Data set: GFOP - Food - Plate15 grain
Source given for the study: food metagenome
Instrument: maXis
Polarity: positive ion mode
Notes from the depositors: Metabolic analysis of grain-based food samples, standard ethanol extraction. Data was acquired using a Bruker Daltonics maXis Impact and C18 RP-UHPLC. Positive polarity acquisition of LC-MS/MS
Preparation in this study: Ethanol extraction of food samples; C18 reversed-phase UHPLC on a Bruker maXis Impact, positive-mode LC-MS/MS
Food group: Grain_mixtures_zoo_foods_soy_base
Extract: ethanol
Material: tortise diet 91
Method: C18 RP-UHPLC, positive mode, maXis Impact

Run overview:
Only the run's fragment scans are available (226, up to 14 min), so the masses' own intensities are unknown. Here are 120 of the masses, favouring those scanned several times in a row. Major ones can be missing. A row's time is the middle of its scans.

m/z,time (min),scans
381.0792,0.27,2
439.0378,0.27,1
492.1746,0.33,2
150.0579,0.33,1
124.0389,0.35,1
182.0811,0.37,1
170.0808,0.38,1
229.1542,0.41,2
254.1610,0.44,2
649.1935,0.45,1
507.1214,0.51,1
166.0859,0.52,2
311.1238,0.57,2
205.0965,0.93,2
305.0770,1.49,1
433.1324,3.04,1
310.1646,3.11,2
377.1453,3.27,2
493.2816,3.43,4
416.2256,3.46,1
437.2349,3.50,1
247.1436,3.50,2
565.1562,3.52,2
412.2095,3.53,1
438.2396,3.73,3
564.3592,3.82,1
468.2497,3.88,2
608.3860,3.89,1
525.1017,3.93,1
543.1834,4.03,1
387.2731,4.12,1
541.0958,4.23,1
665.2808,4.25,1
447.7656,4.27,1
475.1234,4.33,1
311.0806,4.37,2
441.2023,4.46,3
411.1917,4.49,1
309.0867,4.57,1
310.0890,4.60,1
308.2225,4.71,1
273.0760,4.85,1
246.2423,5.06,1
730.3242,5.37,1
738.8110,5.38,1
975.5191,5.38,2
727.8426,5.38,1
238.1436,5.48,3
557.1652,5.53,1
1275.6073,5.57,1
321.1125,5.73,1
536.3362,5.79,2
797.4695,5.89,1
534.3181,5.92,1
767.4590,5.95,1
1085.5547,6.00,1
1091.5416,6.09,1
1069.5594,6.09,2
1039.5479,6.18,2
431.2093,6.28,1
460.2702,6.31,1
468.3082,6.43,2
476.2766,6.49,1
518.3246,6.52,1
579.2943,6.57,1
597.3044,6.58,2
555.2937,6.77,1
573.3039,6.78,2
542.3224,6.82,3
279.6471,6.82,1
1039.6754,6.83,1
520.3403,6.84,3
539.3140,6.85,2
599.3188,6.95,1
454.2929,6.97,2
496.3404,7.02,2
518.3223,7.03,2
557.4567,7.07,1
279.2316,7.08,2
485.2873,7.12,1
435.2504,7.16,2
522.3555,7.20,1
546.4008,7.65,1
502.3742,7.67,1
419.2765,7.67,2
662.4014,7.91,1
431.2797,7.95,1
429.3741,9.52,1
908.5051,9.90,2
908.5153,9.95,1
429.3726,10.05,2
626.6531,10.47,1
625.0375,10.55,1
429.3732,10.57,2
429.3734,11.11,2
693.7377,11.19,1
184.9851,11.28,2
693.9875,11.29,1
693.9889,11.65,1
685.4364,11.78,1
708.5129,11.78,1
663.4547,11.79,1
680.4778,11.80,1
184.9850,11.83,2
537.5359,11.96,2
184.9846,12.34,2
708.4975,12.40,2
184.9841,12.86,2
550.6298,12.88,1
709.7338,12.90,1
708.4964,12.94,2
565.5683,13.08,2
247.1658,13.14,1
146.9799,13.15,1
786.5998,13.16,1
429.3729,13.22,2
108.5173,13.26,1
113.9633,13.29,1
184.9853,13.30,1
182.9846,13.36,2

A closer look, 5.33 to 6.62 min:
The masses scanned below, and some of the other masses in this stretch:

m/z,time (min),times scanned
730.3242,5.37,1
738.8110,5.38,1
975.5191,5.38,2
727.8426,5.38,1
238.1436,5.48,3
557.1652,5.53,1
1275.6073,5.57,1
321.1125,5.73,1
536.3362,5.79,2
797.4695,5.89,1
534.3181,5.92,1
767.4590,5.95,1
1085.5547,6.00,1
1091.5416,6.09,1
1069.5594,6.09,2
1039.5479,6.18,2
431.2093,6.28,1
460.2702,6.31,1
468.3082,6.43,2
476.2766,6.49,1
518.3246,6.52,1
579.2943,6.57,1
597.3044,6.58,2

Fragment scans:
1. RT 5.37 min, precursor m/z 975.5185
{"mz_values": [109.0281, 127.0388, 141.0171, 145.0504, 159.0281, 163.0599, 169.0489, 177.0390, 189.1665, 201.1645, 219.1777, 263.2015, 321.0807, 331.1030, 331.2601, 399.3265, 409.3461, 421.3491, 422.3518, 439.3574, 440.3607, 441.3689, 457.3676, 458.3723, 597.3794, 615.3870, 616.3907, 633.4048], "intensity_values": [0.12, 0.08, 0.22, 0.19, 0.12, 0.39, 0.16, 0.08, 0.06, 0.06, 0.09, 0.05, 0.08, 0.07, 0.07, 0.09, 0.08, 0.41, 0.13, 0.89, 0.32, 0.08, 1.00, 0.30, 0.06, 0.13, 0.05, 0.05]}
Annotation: Likely formula C48H78O20 ([M+H]+, ion C48H79O20+).
Peak formulas, by exact mass: 109.0281 C6H5O2+; 127.0388 C6H7O3+; 141.0171 C6H5O4+; 145.0504 C6H9O4+; 159.0281 C6H7O5+; 163.0599 C6H11O5+; 169.0489 C8H9O4+; 177.0390 C6H9O6+; 201.1645 C15H21+; 263.2015 C17H27O2+; 321.0807 C12H17O10+; 331.1030 C14H19O9+; 331.2601 C22H35O2+; 399.3265 C27H43O2+; 409.3461 C29H45O+; 421.3491 C23H49O6+; 439.3574 C30H47O2+; 441.3689 C30H49O2+; 457.3676 C30H49O3+; 615.3870 C36H55O8+; 633.4048 C29H61O14+

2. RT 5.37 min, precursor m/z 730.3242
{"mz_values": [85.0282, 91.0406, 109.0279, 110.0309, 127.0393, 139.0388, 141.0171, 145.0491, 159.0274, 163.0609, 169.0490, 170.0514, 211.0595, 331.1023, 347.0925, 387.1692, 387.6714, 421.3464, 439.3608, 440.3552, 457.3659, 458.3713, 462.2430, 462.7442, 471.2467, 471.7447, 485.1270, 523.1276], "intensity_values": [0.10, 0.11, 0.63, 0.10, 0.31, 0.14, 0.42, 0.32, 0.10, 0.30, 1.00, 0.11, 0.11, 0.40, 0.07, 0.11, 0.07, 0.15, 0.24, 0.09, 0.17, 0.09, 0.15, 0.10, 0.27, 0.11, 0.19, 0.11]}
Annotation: Low-mass fragments fit 127.0393 C6H7O3+, 85.0282 C4H5O2+.

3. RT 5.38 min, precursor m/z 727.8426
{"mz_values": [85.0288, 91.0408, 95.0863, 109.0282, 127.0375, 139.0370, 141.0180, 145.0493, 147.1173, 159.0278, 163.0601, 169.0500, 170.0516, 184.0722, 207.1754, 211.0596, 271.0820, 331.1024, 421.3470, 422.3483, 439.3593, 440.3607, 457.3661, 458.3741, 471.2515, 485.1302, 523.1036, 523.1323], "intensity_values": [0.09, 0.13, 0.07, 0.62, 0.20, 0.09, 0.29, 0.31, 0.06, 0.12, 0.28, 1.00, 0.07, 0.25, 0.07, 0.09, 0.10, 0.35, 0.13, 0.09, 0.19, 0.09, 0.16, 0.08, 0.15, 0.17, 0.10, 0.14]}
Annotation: Low-mass fragments fit 147.1173 C11H15+, 95.0863 C7H11+, 85.0288 C4H5O2+.

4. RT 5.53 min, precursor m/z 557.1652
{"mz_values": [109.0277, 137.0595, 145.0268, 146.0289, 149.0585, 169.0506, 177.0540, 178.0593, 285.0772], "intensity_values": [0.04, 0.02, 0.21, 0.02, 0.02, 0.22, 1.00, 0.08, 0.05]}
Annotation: Ion formula C28H29O12+; adduct and structure open. Likely class: Cinnamic acids and derivatives.
Peak formulas, by exact mass: 177.0540 C10H9O3+; 285.0772 C16H13O5+

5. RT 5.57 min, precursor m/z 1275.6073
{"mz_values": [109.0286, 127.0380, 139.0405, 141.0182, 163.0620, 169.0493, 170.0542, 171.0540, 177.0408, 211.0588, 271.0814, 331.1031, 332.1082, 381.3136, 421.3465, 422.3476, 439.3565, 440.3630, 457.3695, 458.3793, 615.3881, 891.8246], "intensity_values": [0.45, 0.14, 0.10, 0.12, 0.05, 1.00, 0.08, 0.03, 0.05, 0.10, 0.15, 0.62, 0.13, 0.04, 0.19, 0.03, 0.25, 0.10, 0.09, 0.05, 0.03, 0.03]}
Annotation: Likely Soyasaponin Af, CC(=O)OCC1OC(OC2C(O)COC(OC3C(O)C(C)(C)CC4C5=CCC6C7(C)CCC(OC8OC(C(=O)O)C(O)C(O)C8OC8OC(CO)C(O)C(O)C8O)C(C)(CO)C7CCC6(C)C5(C)CCC43C)C2O)C(OC(C)=O)C(OC(C)=O)C1OC(C)=O or a close isomer (C61H94O28, [M+H]+). Likely class: Organooxygen compounds.
Peak formulas, by exact mass: 109.0286 C6H5O2+; 127.0380 C6H7O3+; 141.0182 C6H5O4+; 169.0493 C8H9O4+; 211.0588 C10H11O5+; 271.0814 C12H15O7+; 331.1031 C14H19O9+; 421.3465 C30H45O+; 439.3565 C30H47O2+; 457.3695 C30H49O3+

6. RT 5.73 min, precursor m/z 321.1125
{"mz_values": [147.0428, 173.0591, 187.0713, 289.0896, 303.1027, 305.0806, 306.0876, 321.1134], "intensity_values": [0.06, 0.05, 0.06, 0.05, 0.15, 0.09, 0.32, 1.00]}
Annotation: Ion formula C20H17O4+; adduct and structure open.
Peak formulas, by exact mass: 147.0428 C9H7O2+; 173.0591 C11H9O2+; 303.1027 C20H15O3+ (loss of H2O); 305.0806 C19H13O4+ (loss of CH4); 306.0876 C19H14O4+•; 321.1134 C20H17O4+ (precursor)

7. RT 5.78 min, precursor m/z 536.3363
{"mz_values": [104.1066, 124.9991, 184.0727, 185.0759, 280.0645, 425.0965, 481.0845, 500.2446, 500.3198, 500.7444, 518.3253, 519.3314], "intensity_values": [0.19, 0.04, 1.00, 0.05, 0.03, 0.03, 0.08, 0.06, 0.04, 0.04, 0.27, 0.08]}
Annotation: Likely formula C26H50NO8P ([M+H]+, ion C26H51NO8P+). Likely class: Glycerophospholipids.
Peak formulas, by exact mass: 104.1066 C5H14NO+; 184.0727 C5H15NO4P+; 518.3253 C26H49NO7P+ (loss of H2O)

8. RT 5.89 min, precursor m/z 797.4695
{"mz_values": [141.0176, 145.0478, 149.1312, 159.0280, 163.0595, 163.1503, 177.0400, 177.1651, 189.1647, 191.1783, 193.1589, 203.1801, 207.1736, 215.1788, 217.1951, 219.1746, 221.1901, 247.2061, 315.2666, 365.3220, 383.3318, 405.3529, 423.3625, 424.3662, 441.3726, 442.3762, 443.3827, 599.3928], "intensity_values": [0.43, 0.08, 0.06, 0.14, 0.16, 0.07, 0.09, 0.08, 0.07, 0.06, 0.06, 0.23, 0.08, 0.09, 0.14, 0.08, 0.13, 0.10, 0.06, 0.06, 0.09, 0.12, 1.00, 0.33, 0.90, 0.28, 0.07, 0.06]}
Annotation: Tentatively Soyasaponin III, CC1(C)CC(O)C2(C)CCC3(C)C(=CCC4C5(C)CCC(OC6OC(C(=O)O)C(O)C(O)C6OC6OC(CO)C(O)C(O)C6O)C(C)(CO)C5CCC43C)C2C1 or a related isomer (C42H68O14, [M+H]+). Likely class: Prenol lipids.
Peak formulas, by exact mass: 141.0176 C6H5O4+; 149.1312 C11H17+; 159.0280 C6H7O5+; 163.0595 C6H11O5+; 177.0400 C6H9O6+; 189.1647 C14H21+; 191.1783 C14H23+; 193.1589 C13H21O+; 203.1801 C15H23+; 207.1736 C14H23O+; 215.1788 C16H23+; 217.1951 C16H25+; 219.1746 C15H23O+; 221.1901 C15H25O+; 247.2061 C17H27O+; 315.2666 C22H35O+; 365.3220 C27H41+; 383.3318 C27H43O+; 405.3529 C30H45+; 423.3625 C30H47O+; 441.3726 C30H49O2+; 599.3928 C36H55O7+

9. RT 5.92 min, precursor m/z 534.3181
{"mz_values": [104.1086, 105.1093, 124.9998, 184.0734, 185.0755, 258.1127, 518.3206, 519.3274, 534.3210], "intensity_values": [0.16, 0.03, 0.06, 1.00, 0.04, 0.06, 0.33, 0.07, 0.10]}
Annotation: A weak lead: PC 18:2, C26H48NO8P, [M+H]+.
Peak formulas, by exact mass: 124.9998 C2H6O4P+; 184.0734 C5H15NO4P+; 258.1127 C15H16NO3+; 534.3210 C26H49NO8P+ (precursor)

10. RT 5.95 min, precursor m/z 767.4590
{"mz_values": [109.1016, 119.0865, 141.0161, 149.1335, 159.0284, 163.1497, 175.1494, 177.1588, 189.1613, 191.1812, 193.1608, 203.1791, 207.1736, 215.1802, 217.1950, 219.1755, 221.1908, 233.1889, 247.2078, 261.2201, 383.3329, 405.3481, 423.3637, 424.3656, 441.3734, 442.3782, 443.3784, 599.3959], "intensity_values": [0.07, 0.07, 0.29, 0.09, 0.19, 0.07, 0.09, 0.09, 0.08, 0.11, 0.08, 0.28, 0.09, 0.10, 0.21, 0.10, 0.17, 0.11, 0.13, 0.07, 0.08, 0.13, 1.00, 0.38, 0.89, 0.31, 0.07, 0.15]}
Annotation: Likely Soyasaponin IV, CC1(C)CC(O)C2(C)CCC3(C)C(=CCC4C5(C)CCC(OC6OC(C(=O)O)C(O)C(O)C6OC6OCC(O)C(O)C6O)C(C)(CO)C5CCC43C)C2C1 or a close isomer (C41H66O13, [M+H]+).
Candidates for C41H66O13 [M+H]+, with the chance of each: Soyasaponin IV, CC1(C)CC(O)C2(C)CCC3(C)C(=CCC4C5(C)CCC(OC6OC(C(=O)O)C(O)C(O)C6OC6OCC(O)C(O)C6O)C(C)(CO)C5CCC43C)C2C1 0.31; CC1(C)CC(O)C2(C)CCC3(C)C(=CCC4C5(C)CCC(OC6OC(C(=O)O)C(O)C(O)C6OC6OC(CO)C(O)C6O)C(C)(CO)C5CCC43C)C2C1 0.05; something else 0.64
Peak formulas, by exact mass: 109.1016 C8H13+; 159.0284 C6H7O5+; 203.1791 C15H23+; 207.1736 C14H23O+; 215.1802 C16H23+; 217.1950 C16H25+; 219.1755 C15H23O+; 221.1908 C15H25O+; 233.1889 C16H25O+; 261.2201 C18H29O+; 383.3329 C27H43O+; 405.3481 C30H45+; 423.3637 C30H47O+; 441.3734 C30H49O2+

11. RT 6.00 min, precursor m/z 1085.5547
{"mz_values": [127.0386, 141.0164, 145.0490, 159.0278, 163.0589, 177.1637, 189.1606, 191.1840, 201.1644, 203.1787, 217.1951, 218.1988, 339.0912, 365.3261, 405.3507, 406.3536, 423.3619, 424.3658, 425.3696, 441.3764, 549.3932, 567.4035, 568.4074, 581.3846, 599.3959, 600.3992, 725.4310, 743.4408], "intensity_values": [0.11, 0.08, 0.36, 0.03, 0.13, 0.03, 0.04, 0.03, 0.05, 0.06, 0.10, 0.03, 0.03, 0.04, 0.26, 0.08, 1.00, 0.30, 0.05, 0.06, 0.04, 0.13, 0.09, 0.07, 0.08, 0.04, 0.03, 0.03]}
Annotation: Likely CC1=C(O)C(=O)CC(OC2CC(C)(C)CC3C4=CCC5C6(C)CCC(OC7OC(C(=O)O)C(O)C(O)C7OC7OC(CO)C(O)C(O)C7OC7OC(CO)C(O)C(O)C7O)C(C)(CO)C6CCC5(C)C4(C)CCC23C)O1 or a close isomer (C54H84O22, [M+H]+). Likely class: Prenol lipids.
Peak formulas, by exact mass: 127.0386 C6H7O3+; 145.0490 C6H9O4+; 163.0589 C6H11O5+; 201.1644 C15H21+; 203.1787 C15H23+; 217.1951 C16H25+; 405.3507 C30H45+; 423.3619 C30H47O+

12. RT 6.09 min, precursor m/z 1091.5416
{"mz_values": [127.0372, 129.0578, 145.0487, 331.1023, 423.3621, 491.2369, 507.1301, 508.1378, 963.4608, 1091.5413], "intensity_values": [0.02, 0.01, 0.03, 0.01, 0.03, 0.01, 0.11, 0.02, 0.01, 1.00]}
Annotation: Likely Soyasaponin bg, CC1=C(O)C(=O)CC(OC2CC(C)(C)CC3C4=CCC5C6(C)CCC(OC7OC(C(=O)O)C(O)C(O)C7OC7OC(CO)C(O)C(O)C7OC7OC(C)C(O)C(O)C7O)C(C)(CO)C6CCC5(C)C4(C)CCC23C)O1 or a close isomer (C54H84O21, [M+Na]+). Likely class: Prenol lipids.
Peak formulas, by exact mass: 127.0372 C4H8NaO3+; 145.0487 C6H9O4+; 331.1023 C14H19O9+; 423.3621 C30H47O+; 1091.5413 C54H84NaO21+ (precursor)

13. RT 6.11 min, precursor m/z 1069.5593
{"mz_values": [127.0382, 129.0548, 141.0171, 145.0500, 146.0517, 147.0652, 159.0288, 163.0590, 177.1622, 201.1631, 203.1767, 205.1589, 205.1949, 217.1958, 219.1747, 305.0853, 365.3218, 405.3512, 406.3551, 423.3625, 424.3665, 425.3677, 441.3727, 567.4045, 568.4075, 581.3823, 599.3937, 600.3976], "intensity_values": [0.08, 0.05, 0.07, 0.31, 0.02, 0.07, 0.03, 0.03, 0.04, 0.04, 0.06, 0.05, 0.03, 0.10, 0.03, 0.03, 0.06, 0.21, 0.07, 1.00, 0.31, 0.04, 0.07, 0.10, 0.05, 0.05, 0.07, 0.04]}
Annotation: Comes out with scan 12, and the two masses fit one molecule, C54H84O21, as [M+Na]+ there and [M+H]+ here. Likely Soyasaponin bg, CC1=C(O)C(=O)CC(OC2CC(C)(C)CC3C4=CCC5C6(C)CCC(OC7OC(C(=O)O)C(O)C(O)C7OC7OC(CO)C(O)C(O)C7OC7OC(C)C(O)C(O)C7O)C(C)(CO)C6CCC5(C)C4(C)CCC23C)O1 or a close isomer (C54H84O21, [M+H]+).
Peak formulas, by exact mass: 127.0382 C6H7O3+; 129.0548 C6H9O3+; 141.0171 C6H5O4+; 145.0500 C6H9O4+; 147.0652 C6H11O4+; 201.1631 C15H21+; 205.1589 C14H21O+; 217.1958 C16H25+; 365.3218 C27H41+; 405.3512 C30H45+; 423.3625 C30H47O+; 441.3727 C30H49O2+; 599.3937 C36H55O7+

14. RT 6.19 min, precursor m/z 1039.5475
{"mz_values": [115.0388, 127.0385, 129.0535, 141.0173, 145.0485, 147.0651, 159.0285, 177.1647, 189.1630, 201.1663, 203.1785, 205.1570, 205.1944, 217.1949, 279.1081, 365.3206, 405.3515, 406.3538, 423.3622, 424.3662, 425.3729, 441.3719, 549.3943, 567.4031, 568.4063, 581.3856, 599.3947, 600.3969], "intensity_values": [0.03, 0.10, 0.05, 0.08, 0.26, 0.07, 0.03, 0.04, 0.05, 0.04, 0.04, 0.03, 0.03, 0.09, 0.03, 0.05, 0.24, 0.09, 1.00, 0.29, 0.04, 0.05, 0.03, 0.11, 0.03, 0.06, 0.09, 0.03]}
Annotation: Likely 3-Rha(1-2)Ara(1-2)GluA-22-DDMP Soyasaponenol B (NMR), CC1=C(O)C(=O)CC(OC2CC(C)(C)CC3C4=CCC5C6(C)CCC(OC7OC(C(=O)O)C(O)C(O)C7OC7OCC(O)C(O)C7OC7OC(C)C(O)C(O)C7O)C(C)(CO)C6CCC5(C)C4(C)CCC23C)O1 or a close isomer (C53H82O20, [M+H]+). Likely class: Organooxygen compounds.
Peak formulas, by exact mass: 127.0385 C6H7O3+; 129.0535 C6H9O3+; 141.0173 C6H5O4+; 145.0485 C6H9O4+; 147.0651 C6H11O4+; 177.1647 C13H21+; 189.1630 C14H21+; 203.1785 C15H23+; 217.1949 C16H25+; 365.3206 C27H41+; 405.3515 C30H45+; 423.3622 C30H47O+; 441.3719 C30H49O2+

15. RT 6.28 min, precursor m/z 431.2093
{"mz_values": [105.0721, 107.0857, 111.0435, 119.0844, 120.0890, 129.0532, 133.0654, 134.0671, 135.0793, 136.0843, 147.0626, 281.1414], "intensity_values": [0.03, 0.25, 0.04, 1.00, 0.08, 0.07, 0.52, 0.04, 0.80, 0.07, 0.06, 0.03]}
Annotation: Best ion formula, uncertain: C24H31O7+.
Peak formulas, by exact mass: 107.0857 C8H11+; 111.0435 C6H7O2+; 119.0844 C9H11+; 133.0654 C9H9O+; 135.0793 C9H11O+

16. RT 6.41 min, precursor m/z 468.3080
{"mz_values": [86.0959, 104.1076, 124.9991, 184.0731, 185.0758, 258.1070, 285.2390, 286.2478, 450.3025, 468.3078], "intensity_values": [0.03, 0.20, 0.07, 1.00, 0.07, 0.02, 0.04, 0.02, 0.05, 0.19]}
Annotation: Fragments are those of a lysophosphatidylcholine. Mass fits LPC 14:0, C22H46NO7P, as [M+H]+.
Peak formulas, by exact mass: 104.1076 C5H14NO+; 124.9991 C2H6O4P+; 184.0731 C5H15NO4P+; 468.3078 C22H47NO7P+ (precursor)

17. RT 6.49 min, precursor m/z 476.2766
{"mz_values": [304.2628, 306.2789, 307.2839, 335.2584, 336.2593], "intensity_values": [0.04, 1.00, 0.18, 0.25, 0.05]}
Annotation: Likely the lipid LPE 18:3 (C23H42NO7P, [M+H]+).
Peak formulas, by exact mass: 304.2628 C20H34NO+; 306.2789 C20H36NO+; 335.2584 C21H35O3+

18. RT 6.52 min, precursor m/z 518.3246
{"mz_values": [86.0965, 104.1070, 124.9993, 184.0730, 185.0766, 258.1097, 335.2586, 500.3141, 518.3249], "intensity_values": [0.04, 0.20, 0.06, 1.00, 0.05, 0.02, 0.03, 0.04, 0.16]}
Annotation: Fragments are those of a lysophosphatidylcholine. Mass fits LPC 18:3, C26H48NO7P, as [M+H]+.
Peak formulas, by exact mass: 104.1070 C5H14NO+; 124.9993 C2H6O4P+; 184.0730 C5H15NO4P+; 518.3249 C26H49NO7P+ (precursor)

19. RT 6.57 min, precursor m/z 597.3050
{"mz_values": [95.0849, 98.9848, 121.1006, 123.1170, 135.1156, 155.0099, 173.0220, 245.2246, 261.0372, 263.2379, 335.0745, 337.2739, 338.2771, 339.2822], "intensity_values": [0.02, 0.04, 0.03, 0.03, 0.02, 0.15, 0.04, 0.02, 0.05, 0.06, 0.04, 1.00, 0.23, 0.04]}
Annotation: A weak lead: LPI 18:2, C27H49O12P, [M+H]+.
Peak formulas, by exact mass: 98.9848 H4O4P+; 155.0099 C3H8O5P+; 263.2379 C18H31O+; 335.0745 C9H20O11P+; 337.2739 C21H37O3+

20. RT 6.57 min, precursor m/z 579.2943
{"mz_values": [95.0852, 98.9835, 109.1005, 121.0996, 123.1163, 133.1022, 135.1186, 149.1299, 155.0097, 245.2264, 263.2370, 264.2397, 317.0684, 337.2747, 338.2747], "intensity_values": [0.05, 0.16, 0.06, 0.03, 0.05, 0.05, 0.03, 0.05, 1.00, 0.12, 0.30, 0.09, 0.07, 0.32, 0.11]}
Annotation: Appears at about the same time as scan 19, and the two masses fit one molecule, C27H49O12P, as [M+H]+ there and [M+H-H2O]+ here. The ion is then C27H48O11P+.
Peak formulas, by exact mass: 95.0852 C7H11+; 98.9835 H4O4P+; 109.1005 C8H13+; 123.1163 C9H15+; 155.0097 C3H8O5P+; 245.2264 C18H29+; 263.2370 C18H31O+; 337.2747 C21H37O3+

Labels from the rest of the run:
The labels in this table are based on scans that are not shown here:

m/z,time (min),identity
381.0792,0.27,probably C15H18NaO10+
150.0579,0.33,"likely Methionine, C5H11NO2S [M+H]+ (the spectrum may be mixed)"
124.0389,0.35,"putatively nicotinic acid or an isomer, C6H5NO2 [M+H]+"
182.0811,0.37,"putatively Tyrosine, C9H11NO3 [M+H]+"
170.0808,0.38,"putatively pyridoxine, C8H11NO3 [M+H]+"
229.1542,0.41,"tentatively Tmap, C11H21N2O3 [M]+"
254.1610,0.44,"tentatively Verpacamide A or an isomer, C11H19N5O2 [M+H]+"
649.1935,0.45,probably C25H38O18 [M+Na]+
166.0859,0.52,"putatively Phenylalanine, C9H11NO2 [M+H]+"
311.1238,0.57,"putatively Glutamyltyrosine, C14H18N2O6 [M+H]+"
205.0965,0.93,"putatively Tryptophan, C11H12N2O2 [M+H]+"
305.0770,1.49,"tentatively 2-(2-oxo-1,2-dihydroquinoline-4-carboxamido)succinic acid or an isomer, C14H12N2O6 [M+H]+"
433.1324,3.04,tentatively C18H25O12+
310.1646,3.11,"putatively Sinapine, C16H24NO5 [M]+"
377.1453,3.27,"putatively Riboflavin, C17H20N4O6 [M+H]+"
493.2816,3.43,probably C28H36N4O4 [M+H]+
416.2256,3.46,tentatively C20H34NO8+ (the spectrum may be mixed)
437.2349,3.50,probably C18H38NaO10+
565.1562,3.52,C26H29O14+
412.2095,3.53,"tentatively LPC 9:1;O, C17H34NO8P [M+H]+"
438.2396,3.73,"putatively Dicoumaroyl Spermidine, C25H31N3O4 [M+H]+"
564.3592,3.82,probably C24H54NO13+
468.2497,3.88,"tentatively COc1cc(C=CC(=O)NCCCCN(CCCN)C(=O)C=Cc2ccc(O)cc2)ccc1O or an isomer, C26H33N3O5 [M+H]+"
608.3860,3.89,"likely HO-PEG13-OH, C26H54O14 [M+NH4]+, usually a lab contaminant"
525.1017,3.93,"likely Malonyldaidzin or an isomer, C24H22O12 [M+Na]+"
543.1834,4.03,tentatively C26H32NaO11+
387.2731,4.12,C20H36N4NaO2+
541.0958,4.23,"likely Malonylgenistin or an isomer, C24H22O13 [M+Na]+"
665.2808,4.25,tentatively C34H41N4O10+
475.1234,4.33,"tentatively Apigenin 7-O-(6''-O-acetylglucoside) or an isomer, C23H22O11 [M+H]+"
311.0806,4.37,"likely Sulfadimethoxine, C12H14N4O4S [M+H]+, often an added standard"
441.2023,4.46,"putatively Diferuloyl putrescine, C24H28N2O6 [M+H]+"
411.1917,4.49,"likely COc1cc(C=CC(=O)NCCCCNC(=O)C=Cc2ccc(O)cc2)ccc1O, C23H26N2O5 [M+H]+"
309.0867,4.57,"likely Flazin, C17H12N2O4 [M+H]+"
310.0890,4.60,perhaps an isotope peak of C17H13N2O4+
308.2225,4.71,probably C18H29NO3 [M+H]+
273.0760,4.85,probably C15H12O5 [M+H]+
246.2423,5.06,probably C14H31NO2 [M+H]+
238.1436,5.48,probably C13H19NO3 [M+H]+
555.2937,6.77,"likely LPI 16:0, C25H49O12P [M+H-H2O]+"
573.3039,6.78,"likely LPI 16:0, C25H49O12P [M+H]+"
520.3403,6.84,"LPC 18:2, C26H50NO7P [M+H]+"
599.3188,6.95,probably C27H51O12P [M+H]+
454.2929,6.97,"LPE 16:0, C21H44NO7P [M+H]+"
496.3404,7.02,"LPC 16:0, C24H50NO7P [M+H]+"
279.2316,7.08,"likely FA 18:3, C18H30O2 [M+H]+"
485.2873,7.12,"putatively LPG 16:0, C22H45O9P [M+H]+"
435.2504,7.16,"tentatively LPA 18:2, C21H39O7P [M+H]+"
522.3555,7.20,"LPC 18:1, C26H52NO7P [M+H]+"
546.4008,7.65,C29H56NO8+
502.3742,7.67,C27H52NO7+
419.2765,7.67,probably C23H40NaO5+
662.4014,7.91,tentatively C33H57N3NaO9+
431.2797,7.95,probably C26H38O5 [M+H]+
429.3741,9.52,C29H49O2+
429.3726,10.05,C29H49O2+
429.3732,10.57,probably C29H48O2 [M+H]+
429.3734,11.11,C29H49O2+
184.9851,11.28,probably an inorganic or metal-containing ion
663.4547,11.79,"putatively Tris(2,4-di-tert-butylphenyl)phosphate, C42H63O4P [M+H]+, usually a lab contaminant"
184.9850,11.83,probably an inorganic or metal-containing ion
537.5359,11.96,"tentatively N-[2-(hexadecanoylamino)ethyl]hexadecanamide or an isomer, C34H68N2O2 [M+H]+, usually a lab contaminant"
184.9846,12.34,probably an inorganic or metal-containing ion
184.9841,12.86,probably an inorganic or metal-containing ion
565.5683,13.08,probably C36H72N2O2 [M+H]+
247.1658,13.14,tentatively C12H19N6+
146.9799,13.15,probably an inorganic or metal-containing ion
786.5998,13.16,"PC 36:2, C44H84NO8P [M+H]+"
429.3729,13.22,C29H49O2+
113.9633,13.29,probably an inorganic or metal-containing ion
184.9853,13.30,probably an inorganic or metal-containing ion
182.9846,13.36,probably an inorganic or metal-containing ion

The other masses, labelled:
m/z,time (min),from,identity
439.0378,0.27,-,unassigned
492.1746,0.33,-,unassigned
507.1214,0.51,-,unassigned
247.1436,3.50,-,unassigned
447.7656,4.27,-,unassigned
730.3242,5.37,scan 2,unassigned
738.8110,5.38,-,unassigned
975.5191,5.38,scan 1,probably C48H78O20 [M+H]+
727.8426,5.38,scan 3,unassigned
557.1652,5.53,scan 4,C28H29O12+
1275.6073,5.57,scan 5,"likely Soyasaponin Af or an isomer, C61H94O28 [M+H]+"
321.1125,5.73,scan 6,C20H17O4+
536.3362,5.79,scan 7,probably C26H50NO8P [M+H]+
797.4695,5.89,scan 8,"tentatively Soyasaponin III or an isomer, C42H68O14 [M+H]+"
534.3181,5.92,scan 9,"tentatively PC 18:2, C26H48NO8P [M+H]+"
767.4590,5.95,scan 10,"likely Soyasaponin IV or an isomer, C41H66O13 [M+H]+"
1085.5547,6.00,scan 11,"likely CC1=C(O)C(=O)CC(OC2CC(C)(C)CC3C4=CCC5C6(C)CCC(OC7OC(C(=O)O)C(O)C(O)C7OC7OC(CO)C(O)C(O)C7OC7OC(CO)C(O)C(O)C7O)C(C)(CO)C6CCC5(C)C4(C)CCC23C)O1 or an isomer, C54H84O22 [M+H]+"
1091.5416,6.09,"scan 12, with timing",probably [M+Na]+ of the molecule that gives 1069.5594 (likely Soyasaponin bg or an isomer)
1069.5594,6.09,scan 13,"likely Soyasaponin bg or an isomer, C54H84O21 [M+H]+"
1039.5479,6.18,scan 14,"likely 3-Rha(1-2)Ara(1-2)GluA-22-DDMP Soyasaponenol B (NMR) or an isomer, C53H82O20 [M+H]+"
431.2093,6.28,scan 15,tentatively C24H31O7+
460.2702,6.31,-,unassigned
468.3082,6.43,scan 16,"LPC 14:0, C22H46NO7P [M+H]+"
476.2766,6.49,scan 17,"likely LPE 18:3, C23H42NO7P [M+H]+"
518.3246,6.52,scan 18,"LPC 18:3, C26H48NO7P [M+H]+"
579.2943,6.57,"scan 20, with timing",probably [M+H-H2O]+ of the molecule that gives 597.3044 (tentatively LPI 18:2)
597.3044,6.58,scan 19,"tentatively LPI 18:2, C27H49O12P [M+H]+"
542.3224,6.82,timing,probably [M+Na]+ of the molecule that gives 520.3403 (LPC 18:2)
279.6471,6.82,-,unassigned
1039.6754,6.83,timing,probably [2M+H]+ of the molecule that gives 520.3403 (LPC 18:2)
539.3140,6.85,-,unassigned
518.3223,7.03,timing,probably [M+Na]+ of the molecule that gives 496.3404 (LPC 16:0)
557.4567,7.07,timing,probably [2M+H]+ of the molecule that gives 279.2316 (likely FA 18:3)
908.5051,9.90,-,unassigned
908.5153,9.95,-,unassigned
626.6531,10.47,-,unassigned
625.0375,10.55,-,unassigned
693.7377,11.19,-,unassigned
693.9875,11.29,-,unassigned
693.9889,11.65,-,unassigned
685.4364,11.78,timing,"probably [M+Na]+ of the molecule that gives 663.4547 (putatively Tris(2,4-di-tert-butylphenyl)phosphate), usually a lab contaminant"
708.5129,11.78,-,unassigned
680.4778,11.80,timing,"probably [M+NH4]+ of the molecule that gives 663.4547 (putatively Tris(2,4-di-tert-butylphenyl)phosphate), usually a lab contaminant"
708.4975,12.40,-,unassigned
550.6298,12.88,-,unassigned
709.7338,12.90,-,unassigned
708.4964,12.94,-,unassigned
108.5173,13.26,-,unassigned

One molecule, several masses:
- At 6.09 min, 2 masses probably come from one molecule, likely Soyasaponin bg or an isomer (C54H84O21): 1069.5594 [M+H]+ and 1091.5416 [M+Na]+.
- At 6.58 min, 2 masses probably come from one molecule, tentatively LPI 18:2 (C27H49O12P): 597.3044 [M+H]+ and 579.2943 [M+H-H2O]+.
- At 6.84 min, 3 masses probably come from one molecule, LPC 18:2 (C26H50NO7P): 520.3403 [M+H]+, 542.3224 [M+Na]+ and 1039.6754 [2M+H]+.
- At 7.02 min, 2 masses probably come from one molecule, LPC 16:0 (C24H50NO7P): 496.3404 [M+H]+ and 518.3223 [M+Na]+.
- At 7.08 min, 2 masses probably come from one molecule, likely FA 18:3 (C18H30O2): 279.2316 [M+H]+ and 557.4567 [2M+H]+.
- At 11.79 min, 3 masses probably come from one molecule, putatively Tris(2,4-di-tert-butylphenyl)phosphate (C42H63O4P), usually a lab contaminant: 663.4547 [M+H]+, 685.4364 [M+Na]+ and 680.4778 [M+NH4]+.